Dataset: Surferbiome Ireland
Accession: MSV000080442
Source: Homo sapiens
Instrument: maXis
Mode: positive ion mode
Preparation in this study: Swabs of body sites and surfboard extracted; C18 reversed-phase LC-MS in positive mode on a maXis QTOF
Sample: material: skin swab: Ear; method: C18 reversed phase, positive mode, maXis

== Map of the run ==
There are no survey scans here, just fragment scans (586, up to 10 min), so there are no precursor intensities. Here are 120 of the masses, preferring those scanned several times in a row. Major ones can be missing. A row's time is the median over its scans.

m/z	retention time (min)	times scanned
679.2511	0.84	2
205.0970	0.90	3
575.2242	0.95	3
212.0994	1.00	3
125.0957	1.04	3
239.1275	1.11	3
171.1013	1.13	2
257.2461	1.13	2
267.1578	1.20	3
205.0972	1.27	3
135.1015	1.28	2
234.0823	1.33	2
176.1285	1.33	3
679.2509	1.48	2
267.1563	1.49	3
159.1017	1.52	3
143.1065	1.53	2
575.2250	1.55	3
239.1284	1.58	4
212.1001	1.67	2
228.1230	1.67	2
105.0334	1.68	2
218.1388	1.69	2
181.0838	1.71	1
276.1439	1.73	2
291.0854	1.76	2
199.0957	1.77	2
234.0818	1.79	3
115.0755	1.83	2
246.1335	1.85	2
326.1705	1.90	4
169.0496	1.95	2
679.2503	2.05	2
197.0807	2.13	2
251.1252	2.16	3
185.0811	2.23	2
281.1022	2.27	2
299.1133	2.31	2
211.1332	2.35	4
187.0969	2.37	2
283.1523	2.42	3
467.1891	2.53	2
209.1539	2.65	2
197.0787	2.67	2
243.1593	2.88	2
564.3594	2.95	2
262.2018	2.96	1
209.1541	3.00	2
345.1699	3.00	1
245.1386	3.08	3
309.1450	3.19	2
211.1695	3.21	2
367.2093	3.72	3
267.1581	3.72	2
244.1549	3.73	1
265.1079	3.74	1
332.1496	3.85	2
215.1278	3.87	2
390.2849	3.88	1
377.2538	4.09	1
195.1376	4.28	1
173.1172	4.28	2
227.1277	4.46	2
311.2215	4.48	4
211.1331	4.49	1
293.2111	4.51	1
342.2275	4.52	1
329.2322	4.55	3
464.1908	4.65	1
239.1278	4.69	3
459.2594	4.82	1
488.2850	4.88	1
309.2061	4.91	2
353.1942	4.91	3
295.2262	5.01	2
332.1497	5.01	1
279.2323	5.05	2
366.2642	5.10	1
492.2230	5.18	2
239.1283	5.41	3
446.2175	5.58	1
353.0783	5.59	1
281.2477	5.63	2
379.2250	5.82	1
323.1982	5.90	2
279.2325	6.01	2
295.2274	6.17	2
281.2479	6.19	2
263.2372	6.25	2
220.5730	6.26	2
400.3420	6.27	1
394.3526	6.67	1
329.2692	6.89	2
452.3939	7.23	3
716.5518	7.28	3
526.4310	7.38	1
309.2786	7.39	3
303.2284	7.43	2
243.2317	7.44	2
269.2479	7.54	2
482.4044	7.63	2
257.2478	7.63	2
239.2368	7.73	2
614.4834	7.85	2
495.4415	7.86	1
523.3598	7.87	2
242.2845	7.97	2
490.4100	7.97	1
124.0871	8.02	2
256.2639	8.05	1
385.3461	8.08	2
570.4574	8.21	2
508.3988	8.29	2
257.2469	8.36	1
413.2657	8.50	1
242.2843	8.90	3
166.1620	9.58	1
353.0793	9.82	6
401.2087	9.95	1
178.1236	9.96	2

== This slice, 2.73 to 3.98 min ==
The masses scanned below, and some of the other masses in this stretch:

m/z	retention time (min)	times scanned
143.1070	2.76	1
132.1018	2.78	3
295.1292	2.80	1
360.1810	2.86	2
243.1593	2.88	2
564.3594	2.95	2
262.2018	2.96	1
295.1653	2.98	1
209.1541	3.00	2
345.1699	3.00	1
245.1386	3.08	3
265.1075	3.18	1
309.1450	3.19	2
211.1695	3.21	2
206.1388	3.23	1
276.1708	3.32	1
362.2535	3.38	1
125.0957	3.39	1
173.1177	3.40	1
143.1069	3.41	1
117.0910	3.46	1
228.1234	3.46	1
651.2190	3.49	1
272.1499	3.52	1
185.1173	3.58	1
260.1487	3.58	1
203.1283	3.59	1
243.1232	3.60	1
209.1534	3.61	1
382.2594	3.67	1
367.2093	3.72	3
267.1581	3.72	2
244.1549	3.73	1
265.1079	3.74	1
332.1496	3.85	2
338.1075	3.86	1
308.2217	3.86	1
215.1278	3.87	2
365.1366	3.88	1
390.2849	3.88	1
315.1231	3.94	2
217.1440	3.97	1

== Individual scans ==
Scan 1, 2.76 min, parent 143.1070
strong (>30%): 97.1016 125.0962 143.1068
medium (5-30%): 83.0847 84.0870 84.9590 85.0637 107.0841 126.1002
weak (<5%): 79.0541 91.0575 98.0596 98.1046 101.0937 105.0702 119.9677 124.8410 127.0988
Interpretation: Mass differences fit H2O to 125.0962, CH2O2 to 97.1016, C2H4O2 to 83.0847. Ion C8H15O2+, likely [M+H]+ of C8H14O2; structure open. A better scan would help confirm this. Confidence 0.81.
Possible structures for C8H14O2 [M+H]+ (probability): 26% CCCC1CCCC(=O)O1; 15% gamma-Octanolactone, CCCCC1CCC(=O)O1; 8% 3-methyl-4-(2-methylpropyl)oxetan-2-one, CC(C)CC1OC(=O)C1C; 51% none of these

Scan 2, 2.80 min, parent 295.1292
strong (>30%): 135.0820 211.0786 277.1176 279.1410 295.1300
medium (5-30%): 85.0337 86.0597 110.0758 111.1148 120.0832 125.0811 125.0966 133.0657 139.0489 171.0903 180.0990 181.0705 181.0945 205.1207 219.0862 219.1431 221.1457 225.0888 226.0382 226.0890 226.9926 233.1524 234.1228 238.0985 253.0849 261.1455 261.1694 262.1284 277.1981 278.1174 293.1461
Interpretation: Mass differences fit H2O to 277.1176. Low-mass fragments fit 125.0966 C8H13O+, 86.0597 C4H8NO+.

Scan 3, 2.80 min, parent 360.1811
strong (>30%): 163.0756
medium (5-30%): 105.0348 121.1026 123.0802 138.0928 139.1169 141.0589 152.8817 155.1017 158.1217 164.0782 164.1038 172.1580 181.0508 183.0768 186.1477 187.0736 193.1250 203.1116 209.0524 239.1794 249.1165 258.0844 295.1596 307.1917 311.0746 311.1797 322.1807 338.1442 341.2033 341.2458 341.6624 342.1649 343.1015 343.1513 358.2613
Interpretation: Best ion formula, uncertain: C20H26NO5+. A better scan would help confirm this. Confidence 0.75.

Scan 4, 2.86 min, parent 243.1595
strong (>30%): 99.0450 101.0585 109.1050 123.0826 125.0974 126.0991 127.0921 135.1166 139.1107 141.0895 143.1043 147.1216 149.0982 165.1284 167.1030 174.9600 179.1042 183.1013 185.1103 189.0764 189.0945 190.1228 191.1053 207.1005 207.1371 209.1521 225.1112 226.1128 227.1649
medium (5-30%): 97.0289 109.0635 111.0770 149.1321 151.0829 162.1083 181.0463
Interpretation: Mass differences fit 2 H2O to 207.1371. Best ion formula, uncertain: C13H23O4+. A better scan would help confirm this.

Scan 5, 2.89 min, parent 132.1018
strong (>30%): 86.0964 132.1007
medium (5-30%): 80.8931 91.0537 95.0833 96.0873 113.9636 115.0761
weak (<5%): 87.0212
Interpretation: Mass differences fit NH3 to 115.0761, CH2O2 to 86.0964. Fragments: 115.0761 C6H11O2+, 86.0964 C5H12N+. Ion C6H14NO2+, likely [M+H]+ of C6H13NO2; structure open. Confidence 0.79.
Possible structures for C6H13NO2 [M+H]+ (probability): 13% Isoleucine, CCC(C)C(N)C(=O)O; 5% Leucine, CC(C)CC(N)C(=O)O; 82% none of these

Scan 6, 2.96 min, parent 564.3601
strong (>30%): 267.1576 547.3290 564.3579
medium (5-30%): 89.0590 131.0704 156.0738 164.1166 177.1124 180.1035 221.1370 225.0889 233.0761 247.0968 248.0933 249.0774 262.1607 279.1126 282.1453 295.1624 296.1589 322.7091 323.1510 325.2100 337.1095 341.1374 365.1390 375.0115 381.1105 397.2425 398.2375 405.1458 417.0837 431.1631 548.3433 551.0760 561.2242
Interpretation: The ion is C24H54NO13+. A better scan would help confirm this.

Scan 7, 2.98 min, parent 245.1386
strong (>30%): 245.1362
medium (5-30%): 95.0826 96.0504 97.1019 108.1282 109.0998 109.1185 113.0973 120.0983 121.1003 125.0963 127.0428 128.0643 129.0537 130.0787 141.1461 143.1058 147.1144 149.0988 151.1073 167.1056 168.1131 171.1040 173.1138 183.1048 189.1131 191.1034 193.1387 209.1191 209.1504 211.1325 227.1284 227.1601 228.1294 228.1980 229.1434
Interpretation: Mass differences fit H2O to 227.1284. Tentative formulas, best first: C12H21O5+ 0.88. The first would be C12H20O5 as [M+H]+. Under C12H21O5+: assigned product ions: 227.1284 C12H19O4+, 189.1131 C9H17O4+.

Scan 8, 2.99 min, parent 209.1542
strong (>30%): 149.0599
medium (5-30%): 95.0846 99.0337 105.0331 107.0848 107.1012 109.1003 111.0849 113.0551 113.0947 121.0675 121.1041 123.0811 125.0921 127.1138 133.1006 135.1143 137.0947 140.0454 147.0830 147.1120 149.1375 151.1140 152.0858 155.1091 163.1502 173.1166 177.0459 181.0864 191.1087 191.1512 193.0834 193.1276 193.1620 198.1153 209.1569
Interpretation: The ion is C13H21O2+. Much of the strong signal is not assigned to this ion.

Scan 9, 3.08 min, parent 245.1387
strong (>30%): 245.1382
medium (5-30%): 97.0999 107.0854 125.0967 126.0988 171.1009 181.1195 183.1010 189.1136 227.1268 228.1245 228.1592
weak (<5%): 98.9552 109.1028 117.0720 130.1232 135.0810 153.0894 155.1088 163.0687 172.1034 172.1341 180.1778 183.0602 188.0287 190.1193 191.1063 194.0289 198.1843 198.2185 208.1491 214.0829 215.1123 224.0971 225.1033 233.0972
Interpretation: Mass differences fit H2O to 227.1268, 3 H2O to 191.1063. The ion is C12H21O5+.

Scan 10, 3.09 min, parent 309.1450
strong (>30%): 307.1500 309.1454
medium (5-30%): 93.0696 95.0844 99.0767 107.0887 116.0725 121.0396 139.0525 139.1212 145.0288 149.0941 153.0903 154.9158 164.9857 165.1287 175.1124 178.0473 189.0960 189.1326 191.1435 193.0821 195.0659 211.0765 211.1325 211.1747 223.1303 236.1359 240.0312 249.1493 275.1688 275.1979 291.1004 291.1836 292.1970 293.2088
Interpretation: Best ion formula, uncertain: C15H21N2O5+. A better scan would help confirm this.

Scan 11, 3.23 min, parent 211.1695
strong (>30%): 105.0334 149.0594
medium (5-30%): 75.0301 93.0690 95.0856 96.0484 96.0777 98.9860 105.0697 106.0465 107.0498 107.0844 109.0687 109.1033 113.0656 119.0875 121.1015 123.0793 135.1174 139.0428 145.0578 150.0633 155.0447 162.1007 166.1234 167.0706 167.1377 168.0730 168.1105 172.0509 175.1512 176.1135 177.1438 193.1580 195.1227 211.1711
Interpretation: Mass differences fit H2O to 193.1580. Assigned product ions: 193.1580 C13H21O+, 135.1174 C10H15+, 121.1015 C9H13+. Best ion formula, uncertain: C13H23O2+.

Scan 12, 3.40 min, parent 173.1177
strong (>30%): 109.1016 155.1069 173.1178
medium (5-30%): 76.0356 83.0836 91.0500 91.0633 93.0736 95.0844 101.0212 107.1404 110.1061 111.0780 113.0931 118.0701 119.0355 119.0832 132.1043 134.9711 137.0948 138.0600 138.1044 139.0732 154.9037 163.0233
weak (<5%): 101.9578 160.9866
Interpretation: Mass differences fit H2O to 155.1069, CH2O2 + H2O to 109.1016. Fragments: 155.1069 C9H15O2+, 109.1016 C8H13+. Ion C9H17O3+, likely [M+H]+ of C9H16O3; structure open.

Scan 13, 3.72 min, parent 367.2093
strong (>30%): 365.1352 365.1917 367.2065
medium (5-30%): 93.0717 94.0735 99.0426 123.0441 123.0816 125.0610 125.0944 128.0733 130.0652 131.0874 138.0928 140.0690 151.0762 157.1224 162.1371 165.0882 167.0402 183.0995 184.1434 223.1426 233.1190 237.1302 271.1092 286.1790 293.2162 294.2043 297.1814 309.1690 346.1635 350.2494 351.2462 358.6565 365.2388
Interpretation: Best ion formula, uncertain: C18H32NaO6+. This spectrum alone may not be enough to confirm it.

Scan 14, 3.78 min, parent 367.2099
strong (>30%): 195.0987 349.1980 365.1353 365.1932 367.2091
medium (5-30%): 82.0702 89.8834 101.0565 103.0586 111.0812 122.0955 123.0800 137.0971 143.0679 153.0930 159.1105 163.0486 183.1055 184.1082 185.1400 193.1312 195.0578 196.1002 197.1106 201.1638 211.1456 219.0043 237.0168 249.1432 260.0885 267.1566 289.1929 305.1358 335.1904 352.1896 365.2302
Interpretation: Mass differences fit H2O to 349.1980. Fragments: 349.1980 C18H30NaO5+, 195.0987 C9H16NaO3+. Best ion formula, uncertain: C18H32NaO6+.

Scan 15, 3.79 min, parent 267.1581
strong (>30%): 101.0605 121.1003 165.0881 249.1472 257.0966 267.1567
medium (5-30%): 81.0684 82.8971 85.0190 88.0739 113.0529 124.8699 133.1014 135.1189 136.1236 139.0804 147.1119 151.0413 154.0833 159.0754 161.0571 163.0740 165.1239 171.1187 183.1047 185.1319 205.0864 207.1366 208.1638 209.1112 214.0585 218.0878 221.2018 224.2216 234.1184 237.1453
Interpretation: Mass differences fit H2O to 249.1472, C2H4O2 to 207.1366, C6H10O4 to 121.1003. Best ion formula, uncertain: C13H24NaO4+. A better scan would help confirm this.

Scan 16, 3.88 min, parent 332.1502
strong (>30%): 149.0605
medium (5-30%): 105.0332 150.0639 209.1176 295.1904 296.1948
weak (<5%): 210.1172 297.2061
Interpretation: The ion is C18H22NO5+. A better scan would help confirm this. Confidence 0.95.

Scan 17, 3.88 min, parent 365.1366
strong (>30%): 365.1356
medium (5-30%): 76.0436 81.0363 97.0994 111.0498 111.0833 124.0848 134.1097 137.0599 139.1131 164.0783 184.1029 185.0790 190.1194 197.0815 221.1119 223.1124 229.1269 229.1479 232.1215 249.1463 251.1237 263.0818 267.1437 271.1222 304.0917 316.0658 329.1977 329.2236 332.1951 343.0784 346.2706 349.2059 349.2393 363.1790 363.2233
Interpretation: Best ion formula, uncertain: C20H22NaO5+. Another ion of the same compound would help confirm this.

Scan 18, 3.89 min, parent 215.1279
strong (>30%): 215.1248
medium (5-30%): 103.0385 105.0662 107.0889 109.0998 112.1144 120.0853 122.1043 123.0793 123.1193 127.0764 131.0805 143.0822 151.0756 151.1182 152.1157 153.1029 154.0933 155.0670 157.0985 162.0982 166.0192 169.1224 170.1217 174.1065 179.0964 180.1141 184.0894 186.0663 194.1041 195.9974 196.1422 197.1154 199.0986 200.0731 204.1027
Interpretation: Mass differences fit CH2O2 to 169.1224. Low-mass fragments fit 153.1029 C8H13N2O+, 103.0385 C4H7O3+.

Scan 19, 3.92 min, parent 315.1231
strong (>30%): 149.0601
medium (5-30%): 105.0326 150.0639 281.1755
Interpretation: Ion C18H19O5+, likely [M+H]+ of C18H18O5; structure open. A better scan would help confirm this. Confidence 0.77.
Possible structures for C18H18O5 [M+H]+ (probability): 12% Diethylene glycol dibenzoate, O=C(OCCOCCOC(=O)c1ccccc1)c1ccccc1; 88% none of these

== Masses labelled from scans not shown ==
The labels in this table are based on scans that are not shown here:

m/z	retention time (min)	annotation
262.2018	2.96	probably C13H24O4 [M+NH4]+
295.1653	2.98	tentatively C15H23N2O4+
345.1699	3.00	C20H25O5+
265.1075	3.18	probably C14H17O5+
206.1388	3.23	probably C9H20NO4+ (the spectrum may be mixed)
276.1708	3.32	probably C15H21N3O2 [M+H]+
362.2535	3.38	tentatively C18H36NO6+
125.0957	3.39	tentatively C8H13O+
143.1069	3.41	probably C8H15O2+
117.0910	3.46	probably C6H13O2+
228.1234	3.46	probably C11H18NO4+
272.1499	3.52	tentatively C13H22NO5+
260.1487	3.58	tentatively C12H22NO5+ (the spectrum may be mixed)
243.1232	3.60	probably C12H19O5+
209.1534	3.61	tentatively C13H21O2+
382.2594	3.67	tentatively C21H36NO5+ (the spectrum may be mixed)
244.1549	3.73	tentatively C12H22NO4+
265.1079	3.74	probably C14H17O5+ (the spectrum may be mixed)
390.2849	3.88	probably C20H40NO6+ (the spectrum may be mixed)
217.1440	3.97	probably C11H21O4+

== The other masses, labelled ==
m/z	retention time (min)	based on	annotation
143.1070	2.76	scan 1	probably C8H14O2 [M+H]+
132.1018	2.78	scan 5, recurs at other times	probably C6H13NO2 [M+H]+ (perhaps background, or a peak's tail)
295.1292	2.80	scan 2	no label
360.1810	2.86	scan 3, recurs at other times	tentatively C20H26NO5+ (perhaps background, or a peak's tail)
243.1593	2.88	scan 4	tentatively C13H23O4+
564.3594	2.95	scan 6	probably C24H54NO13+
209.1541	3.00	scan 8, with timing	probably [M+H-2H2O]+ of the molecule that gives 262.2018 (C13H24O4)
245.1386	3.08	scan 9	probably C12H21O5+
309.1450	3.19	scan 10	tentatively C15H21N2O5+
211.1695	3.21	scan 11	tentatively C13H23O2+
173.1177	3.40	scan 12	probably C9H16O3 [M+H]+
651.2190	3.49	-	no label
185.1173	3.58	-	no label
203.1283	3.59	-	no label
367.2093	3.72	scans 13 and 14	tentatively C18H32NaO6+
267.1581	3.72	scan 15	tentatively C13H24NaO4+
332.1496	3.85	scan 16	probably C18H22NO5+
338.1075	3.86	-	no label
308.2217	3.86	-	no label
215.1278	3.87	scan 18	no label
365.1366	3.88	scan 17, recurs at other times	tentatively C20H22NaO5+ (perhaps background, or a peak's tail)
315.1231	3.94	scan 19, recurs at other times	probably C18H18O5 [M+H]+ (perhaps background, or a peak's tail)

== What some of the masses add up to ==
- At 2.96 min, 2 masses probably come from one molecule, C13H24O4: 262.2018 [M+NH4]+ and 209.1541 [M+H-2H2O]+.